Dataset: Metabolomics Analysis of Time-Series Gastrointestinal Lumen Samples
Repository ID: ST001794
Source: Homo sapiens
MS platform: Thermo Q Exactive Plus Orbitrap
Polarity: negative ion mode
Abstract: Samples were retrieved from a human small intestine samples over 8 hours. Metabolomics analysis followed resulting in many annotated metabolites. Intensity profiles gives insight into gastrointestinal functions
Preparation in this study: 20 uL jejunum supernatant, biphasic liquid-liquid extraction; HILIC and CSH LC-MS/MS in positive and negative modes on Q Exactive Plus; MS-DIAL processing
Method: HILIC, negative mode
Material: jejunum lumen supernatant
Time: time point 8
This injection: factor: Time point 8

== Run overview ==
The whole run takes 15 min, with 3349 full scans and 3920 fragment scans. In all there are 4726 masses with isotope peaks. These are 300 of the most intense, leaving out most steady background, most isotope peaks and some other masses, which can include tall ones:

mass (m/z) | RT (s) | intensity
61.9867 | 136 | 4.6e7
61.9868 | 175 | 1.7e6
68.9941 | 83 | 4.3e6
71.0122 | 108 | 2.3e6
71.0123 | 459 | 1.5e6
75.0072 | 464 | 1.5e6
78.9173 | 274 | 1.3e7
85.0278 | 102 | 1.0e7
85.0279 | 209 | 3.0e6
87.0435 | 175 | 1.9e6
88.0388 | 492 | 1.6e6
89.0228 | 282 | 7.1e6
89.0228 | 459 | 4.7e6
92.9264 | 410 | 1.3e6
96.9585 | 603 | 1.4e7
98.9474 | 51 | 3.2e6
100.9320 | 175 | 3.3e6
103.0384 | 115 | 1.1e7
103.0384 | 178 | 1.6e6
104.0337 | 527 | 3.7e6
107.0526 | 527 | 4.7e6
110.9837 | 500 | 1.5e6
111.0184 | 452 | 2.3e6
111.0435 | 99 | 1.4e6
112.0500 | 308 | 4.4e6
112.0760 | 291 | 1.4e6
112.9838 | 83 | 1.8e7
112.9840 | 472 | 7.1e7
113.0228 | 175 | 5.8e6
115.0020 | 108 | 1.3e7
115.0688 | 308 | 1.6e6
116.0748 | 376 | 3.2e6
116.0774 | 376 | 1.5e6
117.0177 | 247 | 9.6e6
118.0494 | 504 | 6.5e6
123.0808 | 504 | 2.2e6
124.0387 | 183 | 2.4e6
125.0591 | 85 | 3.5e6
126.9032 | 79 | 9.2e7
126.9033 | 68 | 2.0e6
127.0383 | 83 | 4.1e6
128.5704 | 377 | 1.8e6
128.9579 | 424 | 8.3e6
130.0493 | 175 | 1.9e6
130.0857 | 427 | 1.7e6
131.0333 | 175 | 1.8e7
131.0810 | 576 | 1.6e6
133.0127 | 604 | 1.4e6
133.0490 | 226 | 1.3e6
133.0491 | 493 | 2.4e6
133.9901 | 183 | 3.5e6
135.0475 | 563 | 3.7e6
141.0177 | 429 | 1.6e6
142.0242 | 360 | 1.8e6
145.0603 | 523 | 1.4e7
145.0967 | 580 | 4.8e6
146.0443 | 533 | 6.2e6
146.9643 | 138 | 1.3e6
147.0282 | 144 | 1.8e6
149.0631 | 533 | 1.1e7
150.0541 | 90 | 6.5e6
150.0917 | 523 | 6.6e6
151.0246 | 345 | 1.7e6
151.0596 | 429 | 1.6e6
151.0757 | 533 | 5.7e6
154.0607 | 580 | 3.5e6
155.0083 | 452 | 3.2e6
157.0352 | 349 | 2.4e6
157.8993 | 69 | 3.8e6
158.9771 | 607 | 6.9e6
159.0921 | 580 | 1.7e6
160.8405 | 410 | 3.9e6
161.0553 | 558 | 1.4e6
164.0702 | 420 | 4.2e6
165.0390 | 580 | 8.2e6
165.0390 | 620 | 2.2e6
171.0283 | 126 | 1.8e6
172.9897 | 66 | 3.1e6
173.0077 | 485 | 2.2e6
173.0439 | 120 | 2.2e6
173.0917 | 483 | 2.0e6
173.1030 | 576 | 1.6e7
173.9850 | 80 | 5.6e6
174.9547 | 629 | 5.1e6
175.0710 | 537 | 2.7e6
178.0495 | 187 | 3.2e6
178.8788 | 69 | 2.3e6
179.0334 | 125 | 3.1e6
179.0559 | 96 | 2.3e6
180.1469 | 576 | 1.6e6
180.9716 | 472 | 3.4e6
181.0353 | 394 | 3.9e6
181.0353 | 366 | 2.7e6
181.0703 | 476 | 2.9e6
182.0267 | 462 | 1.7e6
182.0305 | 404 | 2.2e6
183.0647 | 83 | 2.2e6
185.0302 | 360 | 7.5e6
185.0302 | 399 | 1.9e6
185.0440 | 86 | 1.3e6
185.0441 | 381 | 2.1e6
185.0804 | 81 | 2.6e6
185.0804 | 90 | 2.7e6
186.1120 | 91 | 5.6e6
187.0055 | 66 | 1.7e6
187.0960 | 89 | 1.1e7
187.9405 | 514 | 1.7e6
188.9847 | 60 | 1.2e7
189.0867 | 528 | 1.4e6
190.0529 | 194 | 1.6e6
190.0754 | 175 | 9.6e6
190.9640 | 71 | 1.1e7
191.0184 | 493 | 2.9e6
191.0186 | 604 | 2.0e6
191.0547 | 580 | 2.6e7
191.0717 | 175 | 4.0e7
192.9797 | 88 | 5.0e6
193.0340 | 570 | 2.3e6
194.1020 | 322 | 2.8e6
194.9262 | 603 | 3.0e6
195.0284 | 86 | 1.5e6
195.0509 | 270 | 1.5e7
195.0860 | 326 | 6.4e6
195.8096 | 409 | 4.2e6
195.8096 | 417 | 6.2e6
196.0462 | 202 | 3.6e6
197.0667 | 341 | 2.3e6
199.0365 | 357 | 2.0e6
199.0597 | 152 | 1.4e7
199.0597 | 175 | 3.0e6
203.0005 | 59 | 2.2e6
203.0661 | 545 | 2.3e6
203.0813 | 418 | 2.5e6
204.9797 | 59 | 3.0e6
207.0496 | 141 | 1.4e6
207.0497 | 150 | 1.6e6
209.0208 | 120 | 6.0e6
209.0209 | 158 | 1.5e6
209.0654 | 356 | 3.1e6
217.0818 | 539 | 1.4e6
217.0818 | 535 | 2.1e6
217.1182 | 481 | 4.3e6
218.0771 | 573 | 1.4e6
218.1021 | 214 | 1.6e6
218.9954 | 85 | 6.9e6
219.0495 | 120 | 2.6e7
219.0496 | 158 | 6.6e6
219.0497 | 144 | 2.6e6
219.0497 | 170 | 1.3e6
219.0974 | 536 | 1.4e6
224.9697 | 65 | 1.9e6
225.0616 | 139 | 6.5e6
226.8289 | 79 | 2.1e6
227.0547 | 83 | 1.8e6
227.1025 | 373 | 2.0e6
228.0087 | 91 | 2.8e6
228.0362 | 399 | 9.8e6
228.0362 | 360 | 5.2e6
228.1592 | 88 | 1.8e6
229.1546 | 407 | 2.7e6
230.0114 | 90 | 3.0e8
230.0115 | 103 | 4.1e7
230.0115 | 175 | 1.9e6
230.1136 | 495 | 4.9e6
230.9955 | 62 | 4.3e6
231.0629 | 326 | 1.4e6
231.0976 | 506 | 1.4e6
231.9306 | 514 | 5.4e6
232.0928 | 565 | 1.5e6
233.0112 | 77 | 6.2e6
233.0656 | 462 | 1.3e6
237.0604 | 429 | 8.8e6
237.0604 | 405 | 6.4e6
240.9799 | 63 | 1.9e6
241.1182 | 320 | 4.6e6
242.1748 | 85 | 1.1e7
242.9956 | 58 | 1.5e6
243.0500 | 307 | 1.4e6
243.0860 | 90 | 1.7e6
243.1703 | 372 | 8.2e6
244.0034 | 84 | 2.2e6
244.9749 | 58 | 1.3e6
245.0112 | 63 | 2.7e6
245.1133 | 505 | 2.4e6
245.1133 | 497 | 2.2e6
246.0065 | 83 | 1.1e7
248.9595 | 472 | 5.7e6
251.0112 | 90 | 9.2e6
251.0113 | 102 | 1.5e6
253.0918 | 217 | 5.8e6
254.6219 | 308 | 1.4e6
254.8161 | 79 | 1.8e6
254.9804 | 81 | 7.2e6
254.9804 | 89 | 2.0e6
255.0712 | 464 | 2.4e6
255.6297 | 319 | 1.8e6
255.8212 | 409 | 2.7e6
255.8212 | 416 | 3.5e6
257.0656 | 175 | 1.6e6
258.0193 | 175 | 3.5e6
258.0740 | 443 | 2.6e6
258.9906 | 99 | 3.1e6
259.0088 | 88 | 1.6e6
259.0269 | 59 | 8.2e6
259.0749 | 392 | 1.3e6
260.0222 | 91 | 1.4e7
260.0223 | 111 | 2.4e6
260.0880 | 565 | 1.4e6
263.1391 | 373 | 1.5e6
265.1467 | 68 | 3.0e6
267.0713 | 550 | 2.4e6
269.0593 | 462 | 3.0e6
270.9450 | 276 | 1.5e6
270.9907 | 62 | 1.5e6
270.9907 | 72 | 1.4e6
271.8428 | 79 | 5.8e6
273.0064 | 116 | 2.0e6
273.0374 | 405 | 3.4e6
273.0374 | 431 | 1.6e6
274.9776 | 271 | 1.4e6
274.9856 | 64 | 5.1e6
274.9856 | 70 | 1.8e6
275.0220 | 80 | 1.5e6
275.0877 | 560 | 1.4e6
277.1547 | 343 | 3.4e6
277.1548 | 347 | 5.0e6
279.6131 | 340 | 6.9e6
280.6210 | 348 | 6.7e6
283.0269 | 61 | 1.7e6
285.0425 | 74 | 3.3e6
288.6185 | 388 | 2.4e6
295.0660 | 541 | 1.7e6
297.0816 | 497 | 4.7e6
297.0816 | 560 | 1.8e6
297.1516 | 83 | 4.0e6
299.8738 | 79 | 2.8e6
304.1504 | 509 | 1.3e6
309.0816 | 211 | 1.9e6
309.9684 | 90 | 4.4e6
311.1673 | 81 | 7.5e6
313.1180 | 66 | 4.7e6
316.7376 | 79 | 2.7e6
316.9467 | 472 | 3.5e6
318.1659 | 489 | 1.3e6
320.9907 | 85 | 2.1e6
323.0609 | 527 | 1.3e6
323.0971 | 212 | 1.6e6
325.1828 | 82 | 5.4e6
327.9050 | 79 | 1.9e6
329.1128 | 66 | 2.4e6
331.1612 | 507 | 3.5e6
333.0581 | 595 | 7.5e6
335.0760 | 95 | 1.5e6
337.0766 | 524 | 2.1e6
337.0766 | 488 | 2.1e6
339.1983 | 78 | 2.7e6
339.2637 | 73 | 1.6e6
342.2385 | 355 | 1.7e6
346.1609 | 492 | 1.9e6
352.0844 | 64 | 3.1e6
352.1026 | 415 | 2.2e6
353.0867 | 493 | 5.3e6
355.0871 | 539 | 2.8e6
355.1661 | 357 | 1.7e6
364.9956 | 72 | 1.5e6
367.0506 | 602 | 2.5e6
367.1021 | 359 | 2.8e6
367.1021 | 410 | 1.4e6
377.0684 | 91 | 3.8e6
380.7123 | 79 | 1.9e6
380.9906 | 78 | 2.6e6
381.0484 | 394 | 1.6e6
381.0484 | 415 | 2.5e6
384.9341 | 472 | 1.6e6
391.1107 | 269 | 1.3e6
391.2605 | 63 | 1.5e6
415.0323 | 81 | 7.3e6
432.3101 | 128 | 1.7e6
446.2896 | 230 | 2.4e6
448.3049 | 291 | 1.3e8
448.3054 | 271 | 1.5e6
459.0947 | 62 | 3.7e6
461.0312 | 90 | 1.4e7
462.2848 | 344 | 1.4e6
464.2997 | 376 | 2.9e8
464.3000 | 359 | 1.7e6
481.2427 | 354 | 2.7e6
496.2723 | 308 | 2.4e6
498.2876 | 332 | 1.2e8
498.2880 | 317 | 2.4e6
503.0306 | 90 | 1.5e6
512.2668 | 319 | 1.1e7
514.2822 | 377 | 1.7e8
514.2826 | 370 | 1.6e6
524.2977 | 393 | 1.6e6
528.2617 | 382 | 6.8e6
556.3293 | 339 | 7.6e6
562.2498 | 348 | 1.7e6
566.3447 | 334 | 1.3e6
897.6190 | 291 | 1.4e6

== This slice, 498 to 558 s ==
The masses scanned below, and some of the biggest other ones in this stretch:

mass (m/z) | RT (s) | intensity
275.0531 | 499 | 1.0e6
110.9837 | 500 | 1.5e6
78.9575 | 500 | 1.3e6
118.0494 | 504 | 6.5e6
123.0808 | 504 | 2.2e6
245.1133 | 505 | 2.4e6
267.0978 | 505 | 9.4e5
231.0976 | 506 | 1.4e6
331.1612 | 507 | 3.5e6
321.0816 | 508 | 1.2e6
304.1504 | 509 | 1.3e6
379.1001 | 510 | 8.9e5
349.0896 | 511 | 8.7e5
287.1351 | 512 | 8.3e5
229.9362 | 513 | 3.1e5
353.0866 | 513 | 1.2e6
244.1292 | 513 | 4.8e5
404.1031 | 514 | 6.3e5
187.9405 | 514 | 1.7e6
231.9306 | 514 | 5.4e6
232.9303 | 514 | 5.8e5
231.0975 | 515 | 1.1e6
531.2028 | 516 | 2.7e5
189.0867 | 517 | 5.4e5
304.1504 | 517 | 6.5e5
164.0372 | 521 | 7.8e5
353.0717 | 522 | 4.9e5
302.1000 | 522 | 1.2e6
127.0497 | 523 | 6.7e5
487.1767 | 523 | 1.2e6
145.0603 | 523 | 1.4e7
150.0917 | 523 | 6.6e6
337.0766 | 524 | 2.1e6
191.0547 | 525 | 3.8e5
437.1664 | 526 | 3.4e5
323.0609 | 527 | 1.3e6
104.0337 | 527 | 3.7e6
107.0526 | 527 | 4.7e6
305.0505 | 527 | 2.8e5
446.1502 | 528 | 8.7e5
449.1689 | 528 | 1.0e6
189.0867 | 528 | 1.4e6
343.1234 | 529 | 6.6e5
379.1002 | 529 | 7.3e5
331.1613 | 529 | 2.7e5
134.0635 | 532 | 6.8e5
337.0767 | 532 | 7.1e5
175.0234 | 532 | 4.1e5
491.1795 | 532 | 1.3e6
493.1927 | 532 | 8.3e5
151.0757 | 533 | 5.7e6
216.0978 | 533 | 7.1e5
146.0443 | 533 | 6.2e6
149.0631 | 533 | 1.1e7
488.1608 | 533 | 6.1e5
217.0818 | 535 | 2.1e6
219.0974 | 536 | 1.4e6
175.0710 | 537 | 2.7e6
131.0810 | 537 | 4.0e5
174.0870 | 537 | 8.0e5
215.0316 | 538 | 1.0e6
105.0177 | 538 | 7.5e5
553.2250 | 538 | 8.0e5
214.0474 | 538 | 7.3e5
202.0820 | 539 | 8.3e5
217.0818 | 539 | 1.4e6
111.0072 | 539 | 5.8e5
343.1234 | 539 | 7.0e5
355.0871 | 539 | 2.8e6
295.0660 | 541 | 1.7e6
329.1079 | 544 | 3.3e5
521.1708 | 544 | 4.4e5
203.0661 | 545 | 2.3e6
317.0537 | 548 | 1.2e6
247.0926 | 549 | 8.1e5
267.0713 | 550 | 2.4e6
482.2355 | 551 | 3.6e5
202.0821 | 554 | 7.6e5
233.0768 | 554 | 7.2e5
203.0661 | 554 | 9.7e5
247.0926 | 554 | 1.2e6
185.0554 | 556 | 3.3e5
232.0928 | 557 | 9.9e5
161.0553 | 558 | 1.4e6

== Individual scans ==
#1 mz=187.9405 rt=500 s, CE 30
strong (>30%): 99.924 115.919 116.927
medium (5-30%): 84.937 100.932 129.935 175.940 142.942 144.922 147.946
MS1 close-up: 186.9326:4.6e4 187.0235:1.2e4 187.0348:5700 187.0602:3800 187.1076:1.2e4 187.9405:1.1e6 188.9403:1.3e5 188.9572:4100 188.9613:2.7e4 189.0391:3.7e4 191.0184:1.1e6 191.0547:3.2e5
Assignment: Reads as inorganic or metal-containing ion.

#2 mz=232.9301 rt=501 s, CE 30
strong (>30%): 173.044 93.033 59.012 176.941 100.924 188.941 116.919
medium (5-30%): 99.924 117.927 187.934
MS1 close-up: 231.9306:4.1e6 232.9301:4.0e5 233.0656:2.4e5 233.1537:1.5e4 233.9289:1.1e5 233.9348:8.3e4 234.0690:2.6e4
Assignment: Reads as inorganic or metal-containing ion.

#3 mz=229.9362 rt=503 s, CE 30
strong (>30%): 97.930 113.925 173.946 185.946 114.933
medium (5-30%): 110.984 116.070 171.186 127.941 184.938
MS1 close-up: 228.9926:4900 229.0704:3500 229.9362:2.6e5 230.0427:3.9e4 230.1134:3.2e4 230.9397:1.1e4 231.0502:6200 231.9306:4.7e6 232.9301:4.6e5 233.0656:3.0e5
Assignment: Reads as inorganic or metal-containing ion.

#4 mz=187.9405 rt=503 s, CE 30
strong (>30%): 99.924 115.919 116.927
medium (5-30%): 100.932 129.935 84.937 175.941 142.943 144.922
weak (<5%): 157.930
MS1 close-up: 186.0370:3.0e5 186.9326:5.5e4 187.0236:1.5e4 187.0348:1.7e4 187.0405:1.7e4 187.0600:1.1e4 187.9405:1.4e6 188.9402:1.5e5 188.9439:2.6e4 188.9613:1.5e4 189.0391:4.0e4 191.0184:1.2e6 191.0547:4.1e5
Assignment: Reads as inorganic or metal-containing ion.

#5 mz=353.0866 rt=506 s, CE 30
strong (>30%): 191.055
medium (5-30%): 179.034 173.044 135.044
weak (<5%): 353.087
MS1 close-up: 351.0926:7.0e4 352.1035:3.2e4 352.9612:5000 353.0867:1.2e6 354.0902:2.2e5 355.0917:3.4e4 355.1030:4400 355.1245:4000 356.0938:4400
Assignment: Level 2: Chlorogenic Acid | C16H18O9 | [M-H]- | O=C(C=Cc1ccc(O)c(O)c1)OC1CC(O)(C(=O)O)CC(O)C1O Stereochemistry is not determined. Belongs to Organic oxygen compounds > Organooxygen compounds.
Peaks: 135.044 = C8H7O2- from *C=Cc1ccc(O)c(O)c1; 173.044 = C7H9O5- from *C1CC(O)(C(=O)O)CC(O)C1O; 179.034 = C9H7O4- caffeate; 191.055 = C7H11O6- quinate; 353.087 = precursor

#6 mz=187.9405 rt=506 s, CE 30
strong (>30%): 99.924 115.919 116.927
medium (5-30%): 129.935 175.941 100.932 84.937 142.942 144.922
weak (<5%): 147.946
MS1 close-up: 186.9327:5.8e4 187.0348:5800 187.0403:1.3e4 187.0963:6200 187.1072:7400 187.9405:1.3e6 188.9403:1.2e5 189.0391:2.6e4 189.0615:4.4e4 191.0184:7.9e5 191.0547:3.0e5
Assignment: Reads as inorganic or metal-containing ion.

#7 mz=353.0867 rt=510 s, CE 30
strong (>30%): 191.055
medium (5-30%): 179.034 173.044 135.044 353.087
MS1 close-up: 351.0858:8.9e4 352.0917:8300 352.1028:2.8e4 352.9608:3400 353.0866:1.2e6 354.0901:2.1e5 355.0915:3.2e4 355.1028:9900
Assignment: [M-H]-, C16H18O9, O=C(C=Cc1ccc(O)c(O)c1)OC1CC(O)(C(=O)O)CC(O)C1O, Chlorogenic Acid [level 2]. (Organic oxygen compounds > Organooxygen compounds).
Peaks: 135.044 = C8H7O2- from *C=Cc1ccc(O)c(O)c1; 173.044 = C7H9O5- from *C1CC(O)(C(=O)O)CC(O)C1O; 179.034 = C9H7O4- caffeate; 191.055 = C7H11O6- quinate; 353.087 = precursor

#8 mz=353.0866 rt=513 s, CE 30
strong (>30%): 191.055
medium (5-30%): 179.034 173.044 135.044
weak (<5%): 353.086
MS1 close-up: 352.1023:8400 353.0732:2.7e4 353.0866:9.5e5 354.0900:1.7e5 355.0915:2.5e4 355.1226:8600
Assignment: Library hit: Chlorogenic Acid; C16H18O9; [M-H]-; O=C(C=Cc1ccc(O)c(O)c1)OC1CC(O)(C(=O)O)CC(O)C1O. The isomer Cryptochlorogenic acid (O=C(C=Cc1ccc(O)c(O)c1)OC1C(O)CC(O)(C(=O)O)CC1O) fits about as well.
Peaks: 135.044 = C8H7O2-; 173.044 = C7H9O5-; 179.034 = C9H7O4-; 191.055 = C7H11O6-; 353.086 = precursor

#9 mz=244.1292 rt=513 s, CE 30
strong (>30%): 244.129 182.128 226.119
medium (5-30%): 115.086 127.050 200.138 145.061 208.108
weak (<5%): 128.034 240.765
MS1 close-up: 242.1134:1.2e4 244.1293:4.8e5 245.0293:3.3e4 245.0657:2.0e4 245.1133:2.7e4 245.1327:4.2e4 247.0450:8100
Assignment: Composition C10H18N3O4-; not identified further.
Peaks: 115.086 = C5H11N2O-; 127.050 = C5H7N2O2-; 128.034 = C5H6NO3-; 145.061 = C5H9N2O3-; 182.128 = C9H16N3O-; 200.138 = C9H18N3O2-; 208.108 = C10H14N3O2-; 226.119 = C10H16N3O3-; 244.129 = precursor

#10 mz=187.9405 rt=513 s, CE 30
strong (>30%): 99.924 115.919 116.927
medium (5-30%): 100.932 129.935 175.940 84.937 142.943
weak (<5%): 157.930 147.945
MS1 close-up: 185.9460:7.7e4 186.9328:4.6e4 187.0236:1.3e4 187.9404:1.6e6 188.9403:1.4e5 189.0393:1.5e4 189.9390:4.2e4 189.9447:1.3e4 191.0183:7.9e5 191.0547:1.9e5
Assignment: Reads as inorganic or metal-containing ion.

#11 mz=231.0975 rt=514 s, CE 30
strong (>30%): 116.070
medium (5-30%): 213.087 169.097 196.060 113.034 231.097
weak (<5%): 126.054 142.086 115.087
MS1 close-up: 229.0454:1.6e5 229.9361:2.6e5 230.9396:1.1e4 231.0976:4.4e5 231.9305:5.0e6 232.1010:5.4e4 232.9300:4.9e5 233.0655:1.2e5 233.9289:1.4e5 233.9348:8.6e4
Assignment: Composition C9H15N2O5-; not identified further. Class: Carboxylic acids and derivatives.
Peaks: 113.034 = C4H5N2O2-; 116.070 = C5H10NO2-; 126.054 = C6H8NO2-; 169.097 = C8H13N2O2-; 196.060 = C9H10NO4-; 213.087 = C9H13N2O4-; 231.097 = precursor

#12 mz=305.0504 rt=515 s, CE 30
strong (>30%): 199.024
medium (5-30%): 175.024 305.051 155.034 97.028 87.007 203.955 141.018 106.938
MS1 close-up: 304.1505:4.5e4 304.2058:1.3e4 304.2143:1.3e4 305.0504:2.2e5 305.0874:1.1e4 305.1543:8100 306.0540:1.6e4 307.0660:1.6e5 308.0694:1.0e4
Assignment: Tentatively Quinic acid, O=C(O)C1(O)CC(O)C(O)C(O)C1 (C7H12O6, [M+CF3COO]-). This ion alone may not settle the call.
Peaks: 87.007 = C3H3O3-; 97.028 = C5H5O2-

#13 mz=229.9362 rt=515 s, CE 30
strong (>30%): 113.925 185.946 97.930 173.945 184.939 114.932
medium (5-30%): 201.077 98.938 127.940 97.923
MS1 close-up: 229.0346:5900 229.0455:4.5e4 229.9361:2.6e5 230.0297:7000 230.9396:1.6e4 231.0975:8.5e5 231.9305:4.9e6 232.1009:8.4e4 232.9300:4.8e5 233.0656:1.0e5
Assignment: Reads as inorganic or metal-containing ion.

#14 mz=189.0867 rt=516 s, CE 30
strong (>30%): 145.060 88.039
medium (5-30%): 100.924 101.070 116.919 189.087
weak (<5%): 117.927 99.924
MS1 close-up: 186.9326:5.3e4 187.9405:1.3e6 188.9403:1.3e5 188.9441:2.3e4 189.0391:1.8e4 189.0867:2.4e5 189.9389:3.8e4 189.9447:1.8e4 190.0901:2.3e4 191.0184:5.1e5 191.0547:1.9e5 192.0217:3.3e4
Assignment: [M-H]- of C7H14N2O4; a weak lead is H-thr-ala-oh, CC(NC(=O)C(N)C(C)O)C(=O)O or something close to it. Class: Carboxylic acids and derivatives.
Peaks: 88.039 = C3H6NO2-; 101.070 = C4H9N2O-; 145.060 = C5H9N2O3-; 189.087 = precursor

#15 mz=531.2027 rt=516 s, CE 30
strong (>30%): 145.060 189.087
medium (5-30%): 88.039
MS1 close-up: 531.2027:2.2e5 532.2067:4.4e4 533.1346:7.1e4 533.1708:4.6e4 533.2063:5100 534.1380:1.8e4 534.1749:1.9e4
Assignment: Low-mass fragments fit 88.039 C3H6NO2-. Formula candidates: C19H35N2O15- 0.41.

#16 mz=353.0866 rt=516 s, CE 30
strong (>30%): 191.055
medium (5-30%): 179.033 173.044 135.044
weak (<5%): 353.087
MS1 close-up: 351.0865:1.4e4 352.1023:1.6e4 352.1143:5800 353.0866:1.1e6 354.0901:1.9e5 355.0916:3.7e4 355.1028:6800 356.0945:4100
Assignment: [M-H]-, C16H18O9, O=C(C=Cc1ccc(O)c(O)c1)OC1CC(O)(C(=O)O)CC(O)C1O, Chlorogenic Acid [level 2] No standard was run, so an isomer is possible.
Peaks: 135.044 = C8H7O2- from *C=Cc1ccc(O)c(O)c1; 173.044 = C7H9O5- from *C1CC(O)(C(=O)O)CC(O)C1O; 179.033 = C9H7O4- caffeate; 191.055 = C7H11O6- quinate; 353.087 = precursor

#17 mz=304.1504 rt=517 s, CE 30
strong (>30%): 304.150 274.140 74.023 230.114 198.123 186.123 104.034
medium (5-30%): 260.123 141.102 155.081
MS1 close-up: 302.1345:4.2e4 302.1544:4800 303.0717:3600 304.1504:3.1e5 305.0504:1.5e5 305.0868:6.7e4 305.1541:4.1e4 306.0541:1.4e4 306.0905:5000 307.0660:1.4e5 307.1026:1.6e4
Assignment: Composition C12H22N3O6-; not identified further.
Peaks: 74.023 = C2H4NO2-; 104.034 = C3H6NO3-; 141.102 = C7H13N2O-; 155.081 = C7H11N2O2-; 186.123 = C8H16N3O2-; 198.123 = C9H16N3O2-; 230.114 = C9H16N3O4-; 260.123 = C10H18N3O5-; 274.140 = C11H20N3O5-; 304.150 = precursor

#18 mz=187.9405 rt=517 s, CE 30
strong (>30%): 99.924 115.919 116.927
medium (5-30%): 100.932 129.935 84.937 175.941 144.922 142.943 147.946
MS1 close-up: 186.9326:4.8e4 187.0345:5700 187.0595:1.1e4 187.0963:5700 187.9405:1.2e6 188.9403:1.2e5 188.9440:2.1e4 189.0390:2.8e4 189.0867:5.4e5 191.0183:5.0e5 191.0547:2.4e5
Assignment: Reads as inorganic or metal-containing ion.

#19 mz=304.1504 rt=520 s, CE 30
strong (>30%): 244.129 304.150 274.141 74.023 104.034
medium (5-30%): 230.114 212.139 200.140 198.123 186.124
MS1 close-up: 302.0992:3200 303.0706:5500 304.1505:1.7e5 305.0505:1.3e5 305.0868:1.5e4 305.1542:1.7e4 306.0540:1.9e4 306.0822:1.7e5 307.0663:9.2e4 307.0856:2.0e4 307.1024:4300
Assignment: Composition C12H22N3O6-; not identified further. Class: Polypeptides.
Peaks: 74.023 = C2H4NO2-; 104.034 = C3H6NO3-; 186.124 = C8H16N3O2-; 198.123 = C9H16N3O2-; 212.139 = C10H18N3O2-; 274.141 = C11H20N3O5-; 304.150 = precursor

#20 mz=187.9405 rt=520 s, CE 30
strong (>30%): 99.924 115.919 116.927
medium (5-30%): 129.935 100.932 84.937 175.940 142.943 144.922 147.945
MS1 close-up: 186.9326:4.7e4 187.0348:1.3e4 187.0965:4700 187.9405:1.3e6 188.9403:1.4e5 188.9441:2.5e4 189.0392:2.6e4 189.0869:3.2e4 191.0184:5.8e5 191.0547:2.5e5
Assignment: Reads as inorganic or metal-containing ion.

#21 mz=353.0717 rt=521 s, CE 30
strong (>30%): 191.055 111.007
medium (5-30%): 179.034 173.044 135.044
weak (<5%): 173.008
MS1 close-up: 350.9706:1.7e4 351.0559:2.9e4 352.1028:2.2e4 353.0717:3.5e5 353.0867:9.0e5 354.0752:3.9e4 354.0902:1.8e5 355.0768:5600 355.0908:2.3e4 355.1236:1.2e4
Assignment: Best ion formula, uncertain: C12H17O12-. The spectrum may be mixed.
Peaks: 111.007 = C5H3O3-; 135.044 = C8H7O2-; 173.044 = C7H9O5-; 179.034 = C9H7O4-; 191.055 = C7H11O6-

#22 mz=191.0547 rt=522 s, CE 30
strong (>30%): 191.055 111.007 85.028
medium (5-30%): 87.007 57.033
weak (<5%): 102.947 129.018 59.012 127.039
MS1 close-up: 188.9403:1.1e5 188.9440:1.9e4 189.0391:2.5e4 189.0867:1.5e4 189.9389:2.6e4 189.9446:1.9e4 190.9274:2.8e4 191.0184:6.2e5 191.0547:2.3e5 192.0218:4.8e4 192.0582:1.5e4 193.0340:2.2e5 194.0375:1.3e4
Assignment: [M-H]- of C7H12O6; probably Quinic acid, O=C(O)C1(O)CC(O)C(O)C(O)C1 or a near isomer. Class: Organooxygen compounds. The spectrum may be mixed.
Peaks: 57.033 = C3H5O-; 59.012 = C2H3O2-; 85.028 = C4H5O2-; 87.007 = C3H3O3-; 111.007 = C5H3O3-; 127.039 = C6H7O3-; 129.018 = C5H5O4-; 191.055 = precursor
Possible structures for C7H12O6 [M-H]- (probability): Quinic acid, O=C(O)C1(O)CC(O)C(O)C(O)C1: 24%; not listed: 76%

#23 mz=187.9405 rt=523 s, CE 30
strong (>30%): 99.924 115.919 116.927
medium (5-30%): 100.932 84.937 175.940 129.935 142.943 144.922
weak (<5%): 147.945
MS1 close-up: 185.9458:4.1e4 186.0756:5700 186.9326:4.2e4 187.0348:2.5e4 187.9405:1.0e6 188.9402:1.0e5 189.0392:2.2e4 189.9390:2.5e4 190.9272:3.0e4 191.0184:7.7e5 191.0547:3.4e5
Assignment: Reads as inorganic or metal-containing ion.

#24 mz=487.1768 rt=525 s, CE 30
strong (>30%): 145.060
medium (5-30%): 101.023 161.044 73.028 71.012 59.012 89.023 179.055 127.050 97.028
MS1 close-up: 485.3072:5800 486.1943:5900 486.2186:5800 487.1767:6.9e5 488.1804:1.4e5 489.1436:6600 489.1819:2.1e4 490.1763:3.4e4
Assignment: Low-mass fragments fit 89.023 C3H5O3-, 73.028 C3H5O2-, 71.012 C3H3O2-, 59.012 C2H3O2-. Formula candidates: C17H31N2O14- 0.16.

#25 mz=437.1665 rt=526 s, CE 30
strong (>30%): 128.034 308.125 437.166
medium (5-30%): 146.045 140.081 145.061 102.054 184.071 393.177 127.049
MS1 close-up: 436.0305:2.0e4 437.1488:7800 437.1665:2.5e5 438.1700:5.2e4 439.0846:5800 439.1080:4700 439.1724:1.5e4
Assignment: Neutral losses: C5H7NO3 to 308.125. Low-mass fragments fit 102.054 C4H8NO2-. Formula candidates: C19H25N4O8- 0.30.

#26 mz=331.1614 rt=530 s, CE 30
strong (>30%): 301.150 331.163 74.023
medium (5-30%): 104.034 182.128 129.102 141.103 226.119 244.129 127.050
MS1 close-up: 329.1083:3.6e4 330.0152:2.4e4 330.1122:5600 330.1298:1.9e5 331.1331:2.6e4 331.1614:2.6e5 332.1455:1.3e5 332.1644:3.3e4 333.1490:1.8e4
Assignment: Neutral losses: CH2O to 301.150. Low-mass fragments fit 104.034 C3H6NO3-, 74.023 C2H4NO2-.

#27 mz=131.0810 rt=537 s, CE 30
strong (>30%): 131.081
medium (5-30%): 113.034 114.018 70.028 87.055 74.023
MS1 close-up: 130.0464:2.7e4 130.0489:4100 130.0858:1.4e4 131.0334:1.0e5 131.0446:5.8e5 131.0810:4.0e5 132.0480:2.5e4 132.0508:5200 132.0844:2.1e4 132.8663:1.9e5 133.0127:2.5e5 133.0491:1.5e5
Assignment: Best ion formula, uncertain: C5H11N2O2-. The spectrum may be mixed.
Peaks: 70.028 = C3H4NO-; 74.023 = C2H4NO2-; 87.055 = C3H7N2O-; 131.081 = precursor

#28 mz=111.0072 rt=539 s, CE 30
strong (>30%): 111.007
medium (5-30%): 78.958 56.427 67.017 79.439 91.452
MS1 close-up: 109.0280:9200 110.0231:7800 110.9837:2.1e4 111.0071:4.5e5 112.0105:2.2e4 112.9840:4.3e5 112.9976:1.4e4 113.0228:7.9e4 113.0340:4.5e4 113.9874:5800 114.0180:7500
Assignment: Ion C5H3O3-, likely [M-H]- of C5H4O3; structure open.

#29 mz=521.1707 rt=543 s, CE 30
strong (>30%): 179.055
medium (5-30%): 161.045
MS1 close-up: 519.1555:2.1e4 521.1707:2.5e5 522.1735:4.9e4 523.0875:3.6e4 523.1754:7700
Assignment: Best ion formula, uncertain: C18H33O17-.
Peaks: 161.045 = C6H9O5-; 179.055 = C6H11O6-

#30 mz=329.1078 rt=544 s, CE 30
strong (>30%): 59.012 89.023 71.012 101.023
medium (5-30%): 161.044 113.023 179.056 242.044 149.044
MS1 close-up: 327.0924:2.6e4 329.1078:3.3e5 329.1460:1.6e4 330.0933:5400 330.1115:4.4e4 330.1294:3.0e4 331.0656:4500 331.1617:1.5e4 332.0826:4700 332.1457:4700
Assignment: Ion C11H21O11-, likely [M-H]- of C11H22O11; structure open.
Peaks: 59.012 = C2H3O2-; 71.012 = C3H3O2-; 89.023 = C3H5O3-; 101.023 = C4H5O3-; 113.023 = C5H5O3-; 149.044 = C5H9O5-; 161.044 = C6H9O5-
Possible structures for C11H22O11 [M-H]- (probability): OCC(O)C(OC1OC(CO)C(O)C(O)C1O)C(O)C(O)O: 14%; OCC1OC(OCC(O)C(O)C(O)C(O)O)C(O)C(O)C1O: 4%; OCC(O)C(O)C(O)C(O)OC1OC(CO)C(O)C(O)C1O (in silico): 4%; not listed: 78%

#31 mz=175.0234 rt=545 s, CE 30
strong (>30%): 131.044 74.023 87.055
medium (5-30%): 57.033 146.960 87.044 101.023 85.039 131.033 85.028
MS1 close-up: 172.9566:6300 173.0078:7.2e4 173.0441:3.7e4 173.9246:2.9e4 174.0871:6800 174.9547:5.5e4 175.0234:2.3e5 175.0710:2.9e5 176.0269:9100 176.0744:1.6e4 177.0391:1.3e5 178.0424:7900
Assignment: This mass peaks at the same time as that of scan 12, whose fragments include this mass, so it may be a piece broken off in the ion source. From this scan alone: Best ion formula, uncertain: C6H7O6-. A better scan would help confirm this. Some main peaks are unassigned, so the spectrum may be mixed. The spectrum may be mixed.

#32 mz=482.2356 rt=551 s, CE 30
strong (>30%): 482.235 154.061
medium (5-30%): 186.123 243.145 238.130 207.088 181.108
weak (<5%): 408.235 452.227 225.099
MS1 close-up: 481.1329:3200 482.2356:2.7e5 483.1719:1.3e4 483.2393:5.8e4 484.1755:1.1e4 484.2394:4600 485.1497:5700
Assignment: Ion C20H32N7O7-, likely [M-H]- of C20H33N7O7; structure open. Class: Polypeptides.
Peaks: 154.061 = C6H8N3O2-; 186.123 = C8H16N3O2-; 207.088 = C9H11N4O2-; 238.130 = C10H16N5O2-; 408.235 = C18H30N7O4-; 482.235 = precursor

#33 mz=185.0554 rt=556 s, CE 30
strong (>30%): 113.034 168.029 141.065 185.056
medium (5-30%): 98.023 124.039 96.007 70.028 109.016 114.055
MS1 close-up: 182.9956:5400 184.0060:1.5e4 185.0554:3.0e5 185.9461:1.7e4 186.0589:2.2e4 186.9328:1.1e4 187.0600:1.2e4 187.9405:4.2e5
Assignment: Best ion formula, uncertain: C7H9N2O4-. Possibly formed in the source.
Peaks: 70.028 = C3H4NO-; 96.007 = C4H2NO2-; 98.023 = C4H4NO2-; 113.034 = C4H5N2O2-; 114.055 = C5H8NO2-; 124.039 = C6H6NO2-; 141.065 = C6H9N2O2-; 168.029 = C7H6NO4-; 185.056 = precursor

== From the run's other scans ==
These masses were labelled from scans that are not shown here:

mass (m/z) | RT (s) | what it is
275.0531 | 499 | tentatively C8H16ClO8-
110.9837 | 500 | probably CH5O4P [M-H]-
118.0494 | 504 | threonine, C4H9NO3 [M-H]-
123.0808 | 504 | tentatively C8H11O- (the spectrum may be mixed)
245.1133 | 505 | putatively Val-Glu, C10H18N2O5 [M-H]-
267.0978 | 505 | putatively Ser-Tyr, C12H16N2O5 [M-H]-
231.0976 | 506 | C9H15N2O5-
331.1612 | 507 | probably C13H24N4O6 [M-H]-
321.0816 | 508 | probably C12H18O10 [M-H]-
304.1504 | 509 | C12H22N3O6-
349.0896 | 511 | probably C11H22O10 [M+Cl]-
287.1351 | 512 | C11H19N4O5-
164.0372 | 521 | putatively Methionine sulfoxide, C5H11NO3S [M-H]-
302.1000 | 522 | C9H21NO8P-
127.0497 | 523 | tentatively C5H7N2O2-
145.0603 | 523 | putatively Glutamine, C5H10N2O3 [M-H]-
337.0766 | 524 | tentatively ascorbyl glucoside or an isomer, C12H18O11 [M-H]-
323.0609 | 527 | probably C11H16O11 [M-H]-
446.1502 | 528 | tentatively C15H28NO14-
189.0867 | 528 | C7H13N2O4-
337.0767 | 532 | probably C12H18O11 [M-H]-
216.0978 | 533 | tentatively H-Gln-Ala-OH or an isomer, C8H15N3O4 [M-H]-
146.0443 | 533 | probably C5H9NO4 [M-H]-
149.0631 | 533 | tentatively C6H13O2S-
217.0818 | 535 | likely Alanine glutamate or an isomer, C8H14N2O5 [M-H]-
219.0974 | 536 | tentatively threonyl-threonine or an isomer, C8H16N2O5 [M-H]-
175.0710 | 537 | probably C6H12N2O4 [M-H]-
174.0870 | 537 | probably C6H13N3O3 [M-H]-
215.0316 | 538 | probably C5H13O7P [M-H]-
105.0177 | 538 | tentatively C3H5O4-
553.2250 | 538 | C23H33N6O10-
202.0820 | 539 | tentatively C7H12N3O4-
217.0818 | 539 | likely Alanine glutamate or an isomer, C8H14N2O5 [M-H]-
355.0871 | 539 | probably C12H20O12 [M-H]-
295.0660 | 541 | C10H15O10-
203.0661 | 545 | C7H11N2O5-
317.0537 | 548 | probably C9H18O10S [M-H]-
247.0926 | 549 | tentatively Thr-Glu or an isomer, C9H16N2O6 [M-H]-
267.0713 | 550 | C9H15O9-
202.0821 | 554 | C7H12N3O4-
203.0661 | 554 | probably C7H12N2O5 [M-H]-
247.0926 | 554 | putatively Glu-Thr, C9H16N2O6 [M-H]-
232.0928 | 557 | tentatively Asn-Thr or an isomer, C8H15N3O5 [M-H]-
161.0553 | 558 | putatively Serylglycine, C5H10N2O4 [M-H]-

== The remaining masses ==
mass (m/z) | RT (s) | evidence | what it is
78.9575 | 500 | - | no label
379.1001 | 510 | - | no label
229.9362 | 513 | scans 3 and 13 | probably an inorganic or metal-containing ion
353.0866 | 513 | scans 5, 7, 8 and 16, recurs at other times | putatively Chlorogenic Acid, C16H18O9 [M-H]- (perhaps background, or a peak's tail)
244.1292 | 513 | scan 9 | C10H18N3O4-
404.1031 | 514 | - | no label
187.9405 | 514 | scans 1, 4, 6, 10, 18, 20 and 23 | probably an inorganic or metal-containing ion
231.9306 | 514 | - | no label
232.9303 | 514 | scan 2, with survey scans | probably an isotope peak of 231.9306
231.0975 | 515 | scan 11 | C9H15N2O5-
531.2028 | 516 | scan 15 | no label
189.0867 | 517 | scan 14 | tentatively H-thr-ala-oh or an isomer, C7H14N2O4 [M-H]-
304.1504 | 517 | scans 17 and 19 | C12H22N3O6-
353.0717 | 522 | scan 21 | tentatively C12H17O12- (the spectrum may be mixed)
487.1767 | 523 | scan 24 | no label
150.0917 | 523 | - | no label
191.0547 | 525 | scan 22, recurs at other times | likely Quinic acid or an isomer, C7H12O6 [M-H]- (the spectrum may be mixed) (perhaps background, or a peak's tail)
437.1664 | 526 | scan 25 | no label
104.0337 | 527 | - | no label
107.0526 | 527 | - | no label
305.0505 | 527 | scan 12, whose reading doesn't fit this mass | no label
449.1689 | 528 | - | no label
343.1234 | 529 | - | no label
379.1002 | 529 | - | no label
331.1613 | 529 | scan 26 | no label
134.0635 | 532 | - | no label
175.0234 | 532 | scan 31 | tentatively C6H7O6- (the spectrum may be mixed)
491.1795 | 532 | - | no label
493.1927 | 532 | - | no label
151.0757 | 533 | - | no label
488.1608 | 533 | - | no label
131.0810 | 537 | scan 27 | tentatively C5H11N2O2- (the spectrum may be mixed)
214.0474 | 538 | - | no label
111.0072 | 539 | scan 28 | probably C5H4O3 [M-H]-
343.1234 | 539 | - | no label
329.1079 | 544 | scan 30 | probably C11H22O11 [M-H]-
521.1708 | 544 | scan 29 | tentatively C18H33O17-
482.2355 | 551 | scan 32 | probably C20H33N7O7 [M-H]-
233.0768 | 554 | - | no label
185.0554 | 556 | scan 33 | tentatively C7H9N2O4-